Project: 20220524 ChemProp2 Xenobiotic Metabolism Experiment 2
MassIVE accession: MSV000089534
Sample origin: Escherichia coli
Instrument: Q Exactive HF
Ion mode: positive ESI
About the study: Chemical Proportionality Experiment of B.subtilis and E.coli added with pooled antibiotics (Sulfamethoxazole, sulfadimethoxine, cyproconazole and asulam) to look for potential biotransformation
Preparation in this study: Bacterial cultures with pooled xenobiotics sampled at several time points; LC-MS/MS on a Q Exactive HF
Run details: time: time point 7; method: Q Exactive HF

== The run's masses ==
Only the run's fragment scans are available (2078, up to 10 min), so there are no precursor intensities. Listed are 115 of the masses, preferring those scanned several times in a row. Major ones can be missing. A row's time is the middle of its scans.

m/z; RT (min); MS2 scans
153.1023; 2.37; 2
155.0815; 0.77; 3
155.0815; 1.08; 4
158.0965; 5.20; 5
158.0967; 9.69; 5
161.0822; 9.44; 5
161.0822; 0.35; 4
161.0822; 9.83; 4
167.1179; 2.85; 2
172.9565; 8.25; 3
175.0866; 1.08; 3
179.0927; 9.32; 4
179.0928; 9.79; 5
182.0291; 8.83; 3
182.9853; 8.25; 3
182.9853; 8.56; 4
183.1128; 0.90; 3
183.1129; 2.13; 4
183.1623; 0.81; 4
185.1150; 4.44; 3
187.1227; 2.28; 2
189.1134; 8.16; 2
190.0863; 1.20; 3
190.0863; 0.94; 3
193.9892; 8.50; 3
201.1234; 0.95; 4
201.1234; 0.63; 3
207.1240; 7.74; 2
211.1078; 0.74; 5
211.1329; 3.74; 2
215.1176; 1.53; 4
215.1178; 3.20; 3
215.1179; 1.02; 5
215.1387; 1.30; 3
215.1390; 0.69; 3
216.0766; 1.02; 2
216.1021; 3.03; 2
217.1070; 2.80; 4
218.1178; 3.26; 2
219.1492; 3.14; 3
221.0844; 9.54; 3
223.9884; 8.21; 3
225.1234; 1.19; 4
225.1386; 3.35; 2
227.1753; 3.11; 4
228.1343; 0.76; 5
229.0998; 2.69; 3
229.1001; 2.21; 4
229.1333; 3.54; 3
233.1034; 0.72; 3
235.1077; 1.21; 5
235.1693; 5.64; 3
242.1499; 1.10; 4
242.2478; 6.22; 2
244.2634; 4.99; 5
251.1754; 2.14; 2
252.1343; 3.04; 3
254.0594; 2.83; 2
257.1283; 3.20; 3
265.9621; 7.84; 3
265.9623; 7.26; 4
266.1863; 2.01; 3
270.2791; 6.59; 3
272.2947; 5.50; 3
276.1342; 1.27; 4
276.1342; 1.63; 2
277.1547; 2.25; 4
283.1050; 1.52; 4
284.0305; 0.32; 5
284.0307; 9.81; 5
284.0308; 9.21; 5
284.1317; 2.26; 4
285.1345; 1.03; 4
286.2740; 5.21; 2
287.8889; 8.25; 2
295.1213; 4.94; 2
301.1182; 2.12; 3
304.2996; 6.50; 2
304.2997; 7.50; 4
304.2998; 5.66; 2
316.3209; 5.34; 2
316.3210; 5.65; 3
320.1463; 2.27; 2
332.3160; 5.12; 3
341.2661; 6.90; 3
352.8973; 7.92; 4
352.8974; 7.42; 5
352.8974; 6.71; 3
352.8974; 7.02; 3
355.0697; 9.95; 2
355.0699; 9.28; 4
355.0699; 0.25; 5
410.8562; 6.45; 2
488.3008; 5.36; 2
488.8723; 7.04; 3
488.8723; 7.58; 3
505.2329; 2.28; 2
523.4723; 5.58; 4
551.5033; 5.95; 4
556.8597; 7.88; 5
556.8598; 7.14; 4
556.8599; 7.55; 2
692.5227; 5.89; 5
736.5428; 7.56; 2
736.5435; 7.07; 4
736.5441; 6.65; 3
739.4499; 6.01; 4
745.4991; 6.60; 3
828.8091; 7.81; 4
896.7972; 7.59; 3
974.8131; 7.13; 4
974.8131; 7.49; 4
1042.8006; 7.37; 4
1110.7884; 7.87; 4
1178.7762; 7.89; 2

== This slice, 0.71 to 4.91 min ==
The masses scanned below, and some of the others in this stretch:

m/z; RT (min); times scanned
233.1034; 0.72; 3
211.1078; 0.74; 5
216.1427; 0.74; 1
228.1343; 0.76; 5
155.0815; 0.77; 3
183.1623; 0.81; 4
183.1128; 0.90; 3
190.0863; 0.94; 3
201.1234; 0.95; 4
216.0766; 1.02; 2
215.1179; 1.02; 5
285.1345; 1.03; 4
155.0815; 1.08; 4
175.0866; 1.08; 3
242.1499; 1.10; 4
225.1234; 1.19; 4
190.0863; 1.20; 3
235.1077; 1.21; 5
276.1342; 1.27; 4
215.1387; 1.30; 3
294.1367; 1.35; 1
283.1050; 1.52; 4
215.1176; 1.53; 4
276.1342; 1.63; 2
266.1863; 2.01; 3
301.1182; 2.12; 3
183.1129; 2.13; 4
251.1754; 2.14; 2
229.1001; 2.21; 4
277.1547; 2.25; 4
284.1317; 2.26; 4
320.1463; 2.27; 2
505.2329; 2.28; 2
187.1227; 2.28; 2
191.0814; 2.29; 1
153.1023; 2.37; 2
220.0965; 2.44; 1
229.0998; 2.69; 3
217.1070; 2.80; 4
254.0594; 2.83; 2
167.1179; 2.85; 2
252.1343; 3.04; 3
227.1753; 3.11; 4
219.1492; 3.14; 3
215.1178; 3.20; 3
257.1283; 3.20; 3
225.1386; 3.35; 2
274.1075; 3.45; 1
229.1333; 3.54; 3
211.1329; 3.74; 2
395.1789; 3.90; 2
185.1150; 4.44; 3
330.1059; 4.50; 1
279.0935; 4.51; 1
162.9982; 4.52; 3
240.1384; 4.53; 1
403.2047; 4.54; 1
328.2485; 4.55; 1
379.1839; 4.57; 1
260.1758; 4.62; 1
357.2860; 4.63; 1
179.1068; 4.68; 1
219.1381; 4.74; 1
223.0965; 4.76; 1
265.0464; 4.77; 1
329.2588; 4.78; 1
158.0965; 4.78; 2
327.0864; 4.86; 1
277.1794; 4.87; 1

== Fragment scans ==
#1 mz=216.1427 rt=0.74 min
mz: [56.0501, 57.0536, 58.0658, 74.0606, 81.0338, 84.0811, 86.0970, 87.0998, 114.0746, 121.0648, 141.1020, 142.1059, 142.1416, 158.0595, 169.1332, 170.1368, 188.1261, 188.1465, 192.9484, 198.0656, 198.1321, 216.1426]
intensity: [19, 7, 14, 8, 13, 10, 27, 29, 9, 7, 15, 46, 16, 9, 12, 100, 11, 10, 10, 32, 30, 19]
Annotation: Ion formula C10H19N2O3+; adduct and structure open. What was isolated is the M+1 isotope of that ion.

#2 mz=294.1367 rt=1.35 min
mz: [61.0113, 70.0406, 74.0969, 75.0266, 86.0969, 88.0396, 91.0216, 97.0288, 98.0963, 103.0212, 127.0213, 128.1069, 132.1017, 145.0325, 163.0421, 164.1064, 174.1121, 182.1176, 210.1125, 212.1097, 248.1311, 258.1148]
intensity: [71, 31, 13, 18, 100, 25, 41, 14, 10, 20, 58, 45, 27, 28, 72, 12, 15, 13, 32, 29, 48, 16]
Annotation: Ion C12H24NO5S+, likely [M+H]+ of C12H23NO5S; structure open.
Annotated peaks: 61.0113 C2H5S+ | 74.0969 C4H12N+ | 75.0266 C3H7S+ | 86.0969 C5H12N+ | 88.0396 C3H6NO2+ | 91.0216 C3H7OS+ | 97.0288 C5H5O2+ | 98.0963 C6H12N+ (C6H12O5S lost) | 103.0212 C4H7OS+ (C8H17NO4 lost) | 127.0213 C6H7OS+ | 128.1069 C7H14NO+ (C5H10O4S lost) | 132.1017 C6H14NO2+ (C6H10O3S lost) | 145.0325 C6H9O2S+ (C6H15NO3 lost) | 163.0421 C6H11O3S+ (C6H13NO2 lost) | 164.1064 C10H14NO+ | 174.1121 C8H16NO3+ (C4H8O2S lost) | 182.1176 C10H16NO2+ | 210.1125 C11H16NO3+ | 212.1097 C11H18NOS+ | 248.1311 C11H22NO3S+ (CH2O2 lost)

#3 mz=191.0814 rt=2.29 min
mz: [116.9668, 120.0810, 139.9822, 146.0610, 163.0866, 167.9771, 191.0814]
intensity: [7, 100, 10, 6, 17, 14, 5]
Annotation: Tentative formulas, best first: C10H11N2O2+ 0.87. Top candidate: [M+H]+ of C10H10N2O2. Assuming C10H11N2O2+: fragments: 163.0866 C9H11N2O+, 146.0610 C9H8NO+, 120.0810 C8H10N+. Losses from the precursor: CO to 163.0866.

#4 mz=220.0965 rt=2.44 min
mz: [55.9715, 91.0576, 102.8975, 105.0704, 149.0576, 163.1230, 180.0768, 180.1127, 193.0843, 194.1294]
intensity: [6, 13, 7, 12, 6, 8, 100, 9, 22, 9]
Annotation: Ion formula C12H14NO3+; adduct and structure open. A better scan would help confirm this.

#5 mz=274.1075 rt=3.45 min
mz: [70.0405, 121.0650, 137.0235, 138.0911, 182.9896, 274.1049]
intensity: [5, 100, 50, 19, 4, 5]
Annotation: [M+H]+ of C15H15NO4; a weak lead is 2,5-dihydroxy-N-[2-(4-hydroxyphenyl)ethyl]benzamide, O=C(NCCc1ccc(O)cc1)c1cc(O)ccc1O or something close to it.
Candidates for C15H15NO4 [M+H]+, with the chance of each: 2,5-dihydroxy-N-[2-(4-hydroxyphenyl)ethyl]benzamide, O=C(NCCc1ccc(O)cc1)c1cc(O)ccc1O 23% | 3,4-dihydroxy-N-(4-hydroxyphenethyl)benzamide, O=C(NCCc1ccc(O)cc1)c1ccc(O)c(O)c1 9% | 2,3-dihydroxy-N-[2-(4-hydroxyphenyl)ethyl]benzamide, O=C(NCCc1ccc(O)cc1)c1cccc(O)c1O 8% | other 60%
Annotated peaks: 121.0650 C8H9O+ (C7H7NO3 lost) | 137.0235 C7H5O3+ (C8H11NO lost) | 138.0911 C8H12NO+ (C7H4O3 lost) | 274.1049 precursor

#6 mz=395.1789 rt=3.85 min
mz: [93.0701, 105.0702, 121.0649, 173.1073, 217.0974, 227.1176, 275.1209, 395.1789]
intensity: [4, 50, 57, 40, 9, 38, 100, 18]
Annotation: Best ion formula, uncertain: C23H27N2O2S+.
Annotated peaks: 93.0701 C7H9+ | 105.0702 C8H9+ | 121.0649 C8H9O+ | 173.1073 C11H13N2+ | 217.0974 C12H13N2O2+ (C11H14S lost) | 227.1176 C14H15N2O+ (C9H12OS lost) | 275.1209 C15H19N2OS+ (C8H8O lost) | 395.1789 precursor

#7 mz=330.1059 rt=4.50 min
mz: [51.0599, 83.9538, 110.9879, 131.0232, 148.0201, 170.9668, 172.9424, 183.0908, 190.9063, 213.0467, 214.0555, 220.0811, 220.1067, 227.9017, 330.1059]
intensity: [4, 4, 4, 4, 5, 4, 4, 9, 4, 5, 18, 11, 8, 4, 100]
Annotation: Best ion formula, uncertain: C20H16N3S+. A better scan would help confirm this.

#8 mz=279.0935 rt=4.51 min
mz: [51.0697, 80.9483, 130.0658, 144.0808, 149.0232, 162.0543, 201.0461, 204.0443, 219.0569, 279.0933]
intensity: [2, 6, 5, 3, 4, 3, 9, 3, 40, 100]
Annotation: Best ion formula, uncertain: C18H16OP+.

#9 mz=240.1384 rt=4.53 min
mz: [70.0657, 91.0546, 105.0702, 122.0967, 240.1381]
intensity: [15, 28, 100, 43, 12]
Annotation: [M+H]+ of C16H17NO, probably 2-phenyl-N-(2-phenylethyl)acetamide, O=C(Cc1ccccc1)NCCc1ccccc1.
Candidates for C16H17NO [M+H]+, with the chance of each: 2-phenyl-N-(2-phenylethyl)acetamide, O=C(Cc1ccccc1)NCCc1ccccc1 72% | other 28%
Annotated peaks: 70.0657 C4H8N+ (C12H10O lost) | 91.0546 C7H7+ benzyl/tropylium | 105.0702 C8H9+ (C8H9NO lost) | 122.0967 C8H12N+ (C8H6O lost) | 240.1381 precursor

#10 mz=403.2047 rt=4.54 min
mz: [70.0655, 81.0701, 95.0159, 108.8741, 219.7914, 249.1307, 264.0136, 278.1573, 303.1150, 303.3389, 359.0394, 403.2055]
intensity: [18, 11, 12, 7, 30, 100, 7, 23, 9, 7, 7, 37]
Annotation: Tentative formulas, best first: C22H31N2O3S+ 0.59. Top candidate: [M+H]+ of C22H30N2O3S. Assuming C22H31N2O3S+: peaks explained: 278.1573 C16H24NOS+, 249.1307 C15H21OS+, 95.0159 C2H7O2S+, 81.0701 C6H9+, 70.0655 C4H8N+.

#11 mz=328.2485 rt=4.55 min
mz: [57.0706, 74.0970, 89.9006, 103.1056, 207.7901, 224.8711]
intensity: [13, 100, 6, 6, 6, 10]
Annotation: Best ion formula, uncertain: C18H34NO4+.
Annotated peaks: 57.0706 C4H9+ | 74.0970 C4H12N+

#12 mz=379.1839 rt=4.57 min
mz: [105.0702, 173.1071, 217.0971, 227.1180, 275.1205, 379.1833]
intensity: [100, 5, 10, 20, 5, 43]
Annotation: Ion C23H27N2OS+, likely [M+H]+ of C23H26N2OS; structure open.
Annotated peaks: 105.0702 C8H9+ | 173.1071 C11H13N2+ | 227.1180 C14H15N2O+ (C9H12S lost) | 379.1833 precursor

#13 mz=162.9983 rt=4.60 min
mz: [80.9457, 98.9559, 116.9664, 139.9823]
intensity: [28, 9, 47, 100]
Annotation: Reads as inorganic or metal-containing ion.

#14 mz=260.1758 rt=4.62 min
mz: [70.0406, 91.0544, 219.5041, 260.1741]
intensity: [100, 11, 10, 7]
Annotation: Ion C15H22N3O+, likely [M+H]+ of C15H21N3O; structure open. Likely class: Benzene and substituted derivatives.
Annotated peaks: 91.0544 C7H7+ (C8H15N3O lost) | 260.1741 precursor

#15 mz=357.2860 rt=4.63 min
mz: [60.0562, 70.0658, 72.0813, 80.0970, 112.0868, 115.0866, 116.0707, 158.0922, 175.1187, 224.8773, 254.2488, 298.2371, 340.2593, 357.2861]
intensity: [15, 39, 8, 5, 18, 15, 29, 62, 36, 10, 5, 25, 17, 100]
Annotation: [M+H]+ of C18H36N4O3; a weak lead is Arg-C12:0, CCCCCCCCCCCC(=O)NC(CCCNC(=N)N)C(=O)O or something close to it.
Annotated peaks: 70.0658 C4H8N+ | 72.0813 C4H10N+ | 112.0868 C5H10N3+ | 115.0866 C5H11N2O+ | 116.0707 C5H10NO2+ | 158.0922 C6H12N3O2+ (C12H25NO lost) | 175.1187 C6H15N4O2+ (C12H22O lost) | 254.2488 C16H32NO+ (C2H5N3O2 lost) | 340.2593 C18H34N3O3+ (NH3 lost) | 357.2861 precursor

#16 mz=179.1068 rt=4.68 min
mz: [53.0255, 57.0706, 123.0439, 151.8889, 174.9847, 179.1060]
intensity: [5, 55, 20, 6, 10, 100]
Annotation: Ion C11H15O2+, likely [M+H]+ of C11H14O2; structure open.
Candidates for C11H14O2 [M+H]+, with the chance of each: Isobutyl benzoate, CC(C)COC(=O)c1ccccc1 16% | 4-tert-Butylbenzoic acid, CC(C)(C)c1ccc(C(=O)O)cc1 7% | other 77%
Annotated peaks: 57.0706 C4H9+ (C7H6O2 lost) | 123.0439 C7H7O2+ (C4H8 lost) | 179.1060 precursor

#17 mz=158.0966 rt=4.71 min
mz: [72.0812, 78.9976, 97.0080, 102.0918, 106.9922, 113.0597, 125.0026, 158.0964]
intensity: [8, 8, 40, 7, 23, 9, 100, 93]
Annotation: No annotation.

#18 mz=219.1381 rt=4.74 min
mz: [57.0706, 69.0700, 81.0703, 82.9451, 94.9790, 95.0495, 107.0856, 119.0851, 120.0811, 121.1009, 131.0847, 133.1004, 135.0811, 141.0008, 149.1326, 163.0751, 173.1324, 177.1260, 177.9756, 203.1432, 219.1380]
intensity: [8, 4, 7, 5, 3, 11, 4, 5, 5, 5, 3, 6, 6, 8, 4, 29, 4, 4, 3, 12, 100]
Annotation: Tentative formulas, best first: C14H19O2+ 0.83. Assuming C14H19O2+: assigned product ions: 173.1324 C13H17+, 163.0751 C10H11O2+, 149.1326 C11H17+, 135.0811 C9H11O+, 133.1004 C10H13+, 131.0847 C10H11+, 121.1009 C9H13+, 119.0851 C9H11+, 107.0856 C8H11+, 95.0495 C6H7O+, 81.0703 C6H9+, 69.0700 C5H9+, 57.0706 C4H9+. Losses from the precursor: CH2O2 to 173.1324, C4H8 to 163.0751.

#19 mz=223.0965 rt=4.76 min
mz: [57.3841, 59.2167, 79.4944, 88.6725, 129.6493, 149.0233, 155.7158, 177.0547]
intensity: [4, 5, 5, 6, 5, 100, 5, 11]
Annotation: Best structure, with high confidence: Diethyl phthalate, CCOC(=O)c1ccccc1C(=O)OCC (C12H14O4, [M+H]+). Likely class: Benzene and substituted derivatives.
Candidates for C12H14O4 [M+H]+, with the chance of each: Diethyl phthalate, CCOC(=O)c1ccccc1C(=O)OCC 94% | other 6%
Annotated peaks: 149.0233 C8H5O3+ (C4H10O lost) | 177.0547 C10H9O3+ (C2H6O lost)

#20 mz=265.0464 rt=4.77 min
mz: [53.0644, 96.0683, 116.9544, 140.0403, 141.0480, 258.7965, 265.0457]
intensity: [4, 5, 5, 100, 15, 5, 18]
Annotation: Tentative formulas, best first: C12H13N2OS2+ 0.70. Top candidate: [M+H]+ of C12H12N2OS2.

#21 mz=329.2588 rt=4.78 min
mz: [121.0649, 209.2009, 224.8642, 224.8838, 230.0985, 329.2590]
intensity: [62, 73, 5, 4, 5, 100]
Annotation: Ion C21H33N2O+, likely [M+H]+ of C21H32N2O; structure open.
Annotated peaks: 121.0649 C8H9O+ | 209.2009 C13H25N2+ (C8H8O lost) | 329.2590 precursor

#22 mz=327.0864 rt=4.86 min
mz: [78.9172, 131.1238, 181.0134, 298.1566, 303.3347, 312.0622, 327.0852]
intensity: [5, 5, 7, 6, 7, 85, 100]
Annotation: Ion formula C18H15O6+; adduct and structure open.

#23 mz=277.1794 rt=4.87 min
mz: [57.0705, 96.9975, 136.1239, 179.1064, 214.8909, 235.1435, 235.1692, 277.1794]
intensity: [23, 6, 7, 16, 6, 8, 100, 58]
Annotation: [M+H]+ of C17H24O3; a weak lead is (2,6-ditert-butyl-4-formylphenyl) acetate, CC(=O)Oc1c(C(C)(C)C)cc(C=O)cc1C(C)(C)C or something close to it.
Candidates for C17H24O3 [M+H]+, with the chance of each: (2,6-ditert-butyl-4-formylphenyl) acetate, CC(=O)Oc1c(C(C)(C)C)cc(C=O)cc1C(C)(C)C 21% | (2,4-ditert-butyl-6-formylphenyl) acetate, CC(=O)Oc1c(C=O)cc(C(C)(C)C)cc1C(C)(C)C 5% | (3,6-ditert-butyl-2-formylphenyl) acetate, CC(=O)Oc1c(C(C)(C)C)ccc(C(C)(C)C)c1C=O 3% | CC(=O)OC=C1C=C(C(C)(C)C)C(=O)C(C(C)(C)C)=C1 3% | other 68%
Annotated peaks: 57.0705 C4H9+ | 179.1064 C11H15O2+ (C6H10O lost) | 235.1692 C15H23O2+ (C2H2O lost) | 277.1794 precursor

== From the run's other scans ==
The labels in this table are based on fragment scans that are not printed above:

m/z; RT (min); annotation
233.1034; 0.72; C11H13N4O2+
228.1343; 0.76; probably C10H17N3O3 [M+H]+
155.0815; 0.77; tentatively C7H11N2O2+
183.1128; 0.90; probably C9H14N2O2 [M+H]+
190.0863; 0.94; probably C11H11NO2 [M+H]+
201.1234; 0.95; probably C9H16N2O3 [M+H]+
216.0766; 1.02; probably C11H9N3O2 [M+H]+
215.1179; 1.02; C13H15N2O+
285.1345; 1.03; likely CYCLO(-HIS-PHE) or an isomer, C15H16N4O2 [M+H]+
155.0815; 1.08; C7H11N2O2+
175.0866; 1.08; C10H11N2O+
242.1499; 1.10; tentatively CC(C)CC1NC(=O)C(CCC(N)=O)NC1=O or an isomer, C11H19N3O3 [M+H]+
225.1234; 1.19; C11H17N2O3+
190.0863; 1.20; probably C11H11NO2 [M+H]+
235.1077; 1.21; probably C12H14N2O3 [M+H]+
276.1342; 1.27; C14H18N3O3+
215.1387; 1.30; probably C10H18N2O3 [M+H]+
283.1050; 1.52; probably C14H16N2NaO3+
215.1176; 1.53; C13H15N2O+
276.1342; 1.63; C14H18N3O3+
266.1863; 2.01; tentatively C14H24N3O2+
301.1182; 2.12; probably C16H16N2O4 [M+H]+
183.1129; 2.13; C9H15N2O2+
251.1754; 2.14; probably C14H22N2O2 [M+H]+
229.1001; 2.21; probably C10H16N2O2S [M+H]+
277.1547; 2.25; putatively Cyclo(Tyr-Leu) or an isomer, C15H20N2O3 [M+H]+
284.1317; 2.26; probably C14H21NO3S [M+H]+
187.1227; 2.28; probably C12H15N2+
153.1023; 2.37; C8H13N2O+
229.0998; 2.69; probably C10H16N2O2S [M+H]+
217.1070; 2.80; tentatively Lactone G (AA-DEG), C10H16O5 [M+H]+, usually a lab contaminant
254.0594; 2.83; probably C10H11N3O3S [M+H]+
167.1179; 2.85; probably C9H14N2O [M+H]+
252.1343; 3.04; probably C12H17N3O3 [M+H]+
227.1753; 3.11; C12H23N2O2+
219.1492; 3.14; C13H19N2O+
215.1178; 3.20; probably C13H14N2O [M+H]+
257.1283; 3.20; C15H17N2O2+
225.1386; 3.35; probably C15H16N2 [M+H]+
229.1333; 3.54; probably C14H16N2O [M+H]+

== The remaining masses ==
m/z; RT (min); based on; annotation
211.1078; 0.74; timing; probably [M+H-NH3]+ of the molecule that gives 228.1343 (C10H17N3O3)
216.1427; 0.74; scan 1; perhaps an isotope peak of C10H19N2O3+
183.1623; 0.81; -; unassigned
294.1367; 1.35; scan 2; probably C12H23NO5S [M+H]+
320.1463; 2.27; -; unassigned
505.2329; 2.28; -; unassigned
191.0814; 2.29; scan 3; unassigned
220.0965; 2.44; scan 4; probably C12H14NO3+
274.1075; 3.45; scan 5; tentatively 2,5-dihydroxy-N-[2-(4-hydroxyphenyl)ethyl]benzamide or an isomer, C15H15NO4 [M+H]+
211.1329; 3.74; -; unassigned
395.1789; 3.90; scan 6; tentatively C23H27N2O2S+
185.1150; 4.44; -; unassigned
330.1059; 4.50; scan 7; tentatively C20H16N3S+
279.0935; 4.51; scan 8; tentatively C18H16OP+
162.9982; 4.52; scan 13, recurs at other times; probably an inorganic or metal-containing ion (perhaps background, or a peak's tail)
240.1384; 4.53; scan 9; likely 2-phenyl-N-(2-phenylethyl)acetamide, C16H17NO [M+H]+
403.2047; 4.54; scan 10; unassigned
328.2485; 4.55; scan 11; tentatively C18H34NO4+
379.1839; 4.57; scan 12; probably C23H26N2OS [M+H]+
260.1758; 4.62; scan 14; probably C15H21N3O [M+H]+
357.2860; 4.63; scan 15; tentatively Arg-C12:0 or an isomer, C18H36N4O3 [M+H]+
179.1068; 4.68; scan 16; probably C11H14O2 [M+H]+
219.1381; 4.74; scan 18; unassigned
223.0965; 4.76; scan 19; Diethyl phthalate, C12H14O4 [M+H]+, usually a lab contaminant
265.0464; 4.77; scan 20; unassigned
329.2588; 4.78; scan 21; probably C21H32N2O [M+H]+
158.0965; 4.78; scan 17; unassigned
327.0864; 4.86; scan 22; probably C18H15O6+
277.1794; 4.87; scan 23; tentatively (2,6-ditert-butyl-4-formylphenyl) acetate or an isomer, C17H24O3 [M+H]+, usually a lab contaminant

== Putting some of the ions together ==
- At 0.76 min, 2 masses probably come from one molecule, C10H17N3O3: 228.1343 [M+H]+ and 211.1078 [M+H-NH3]+.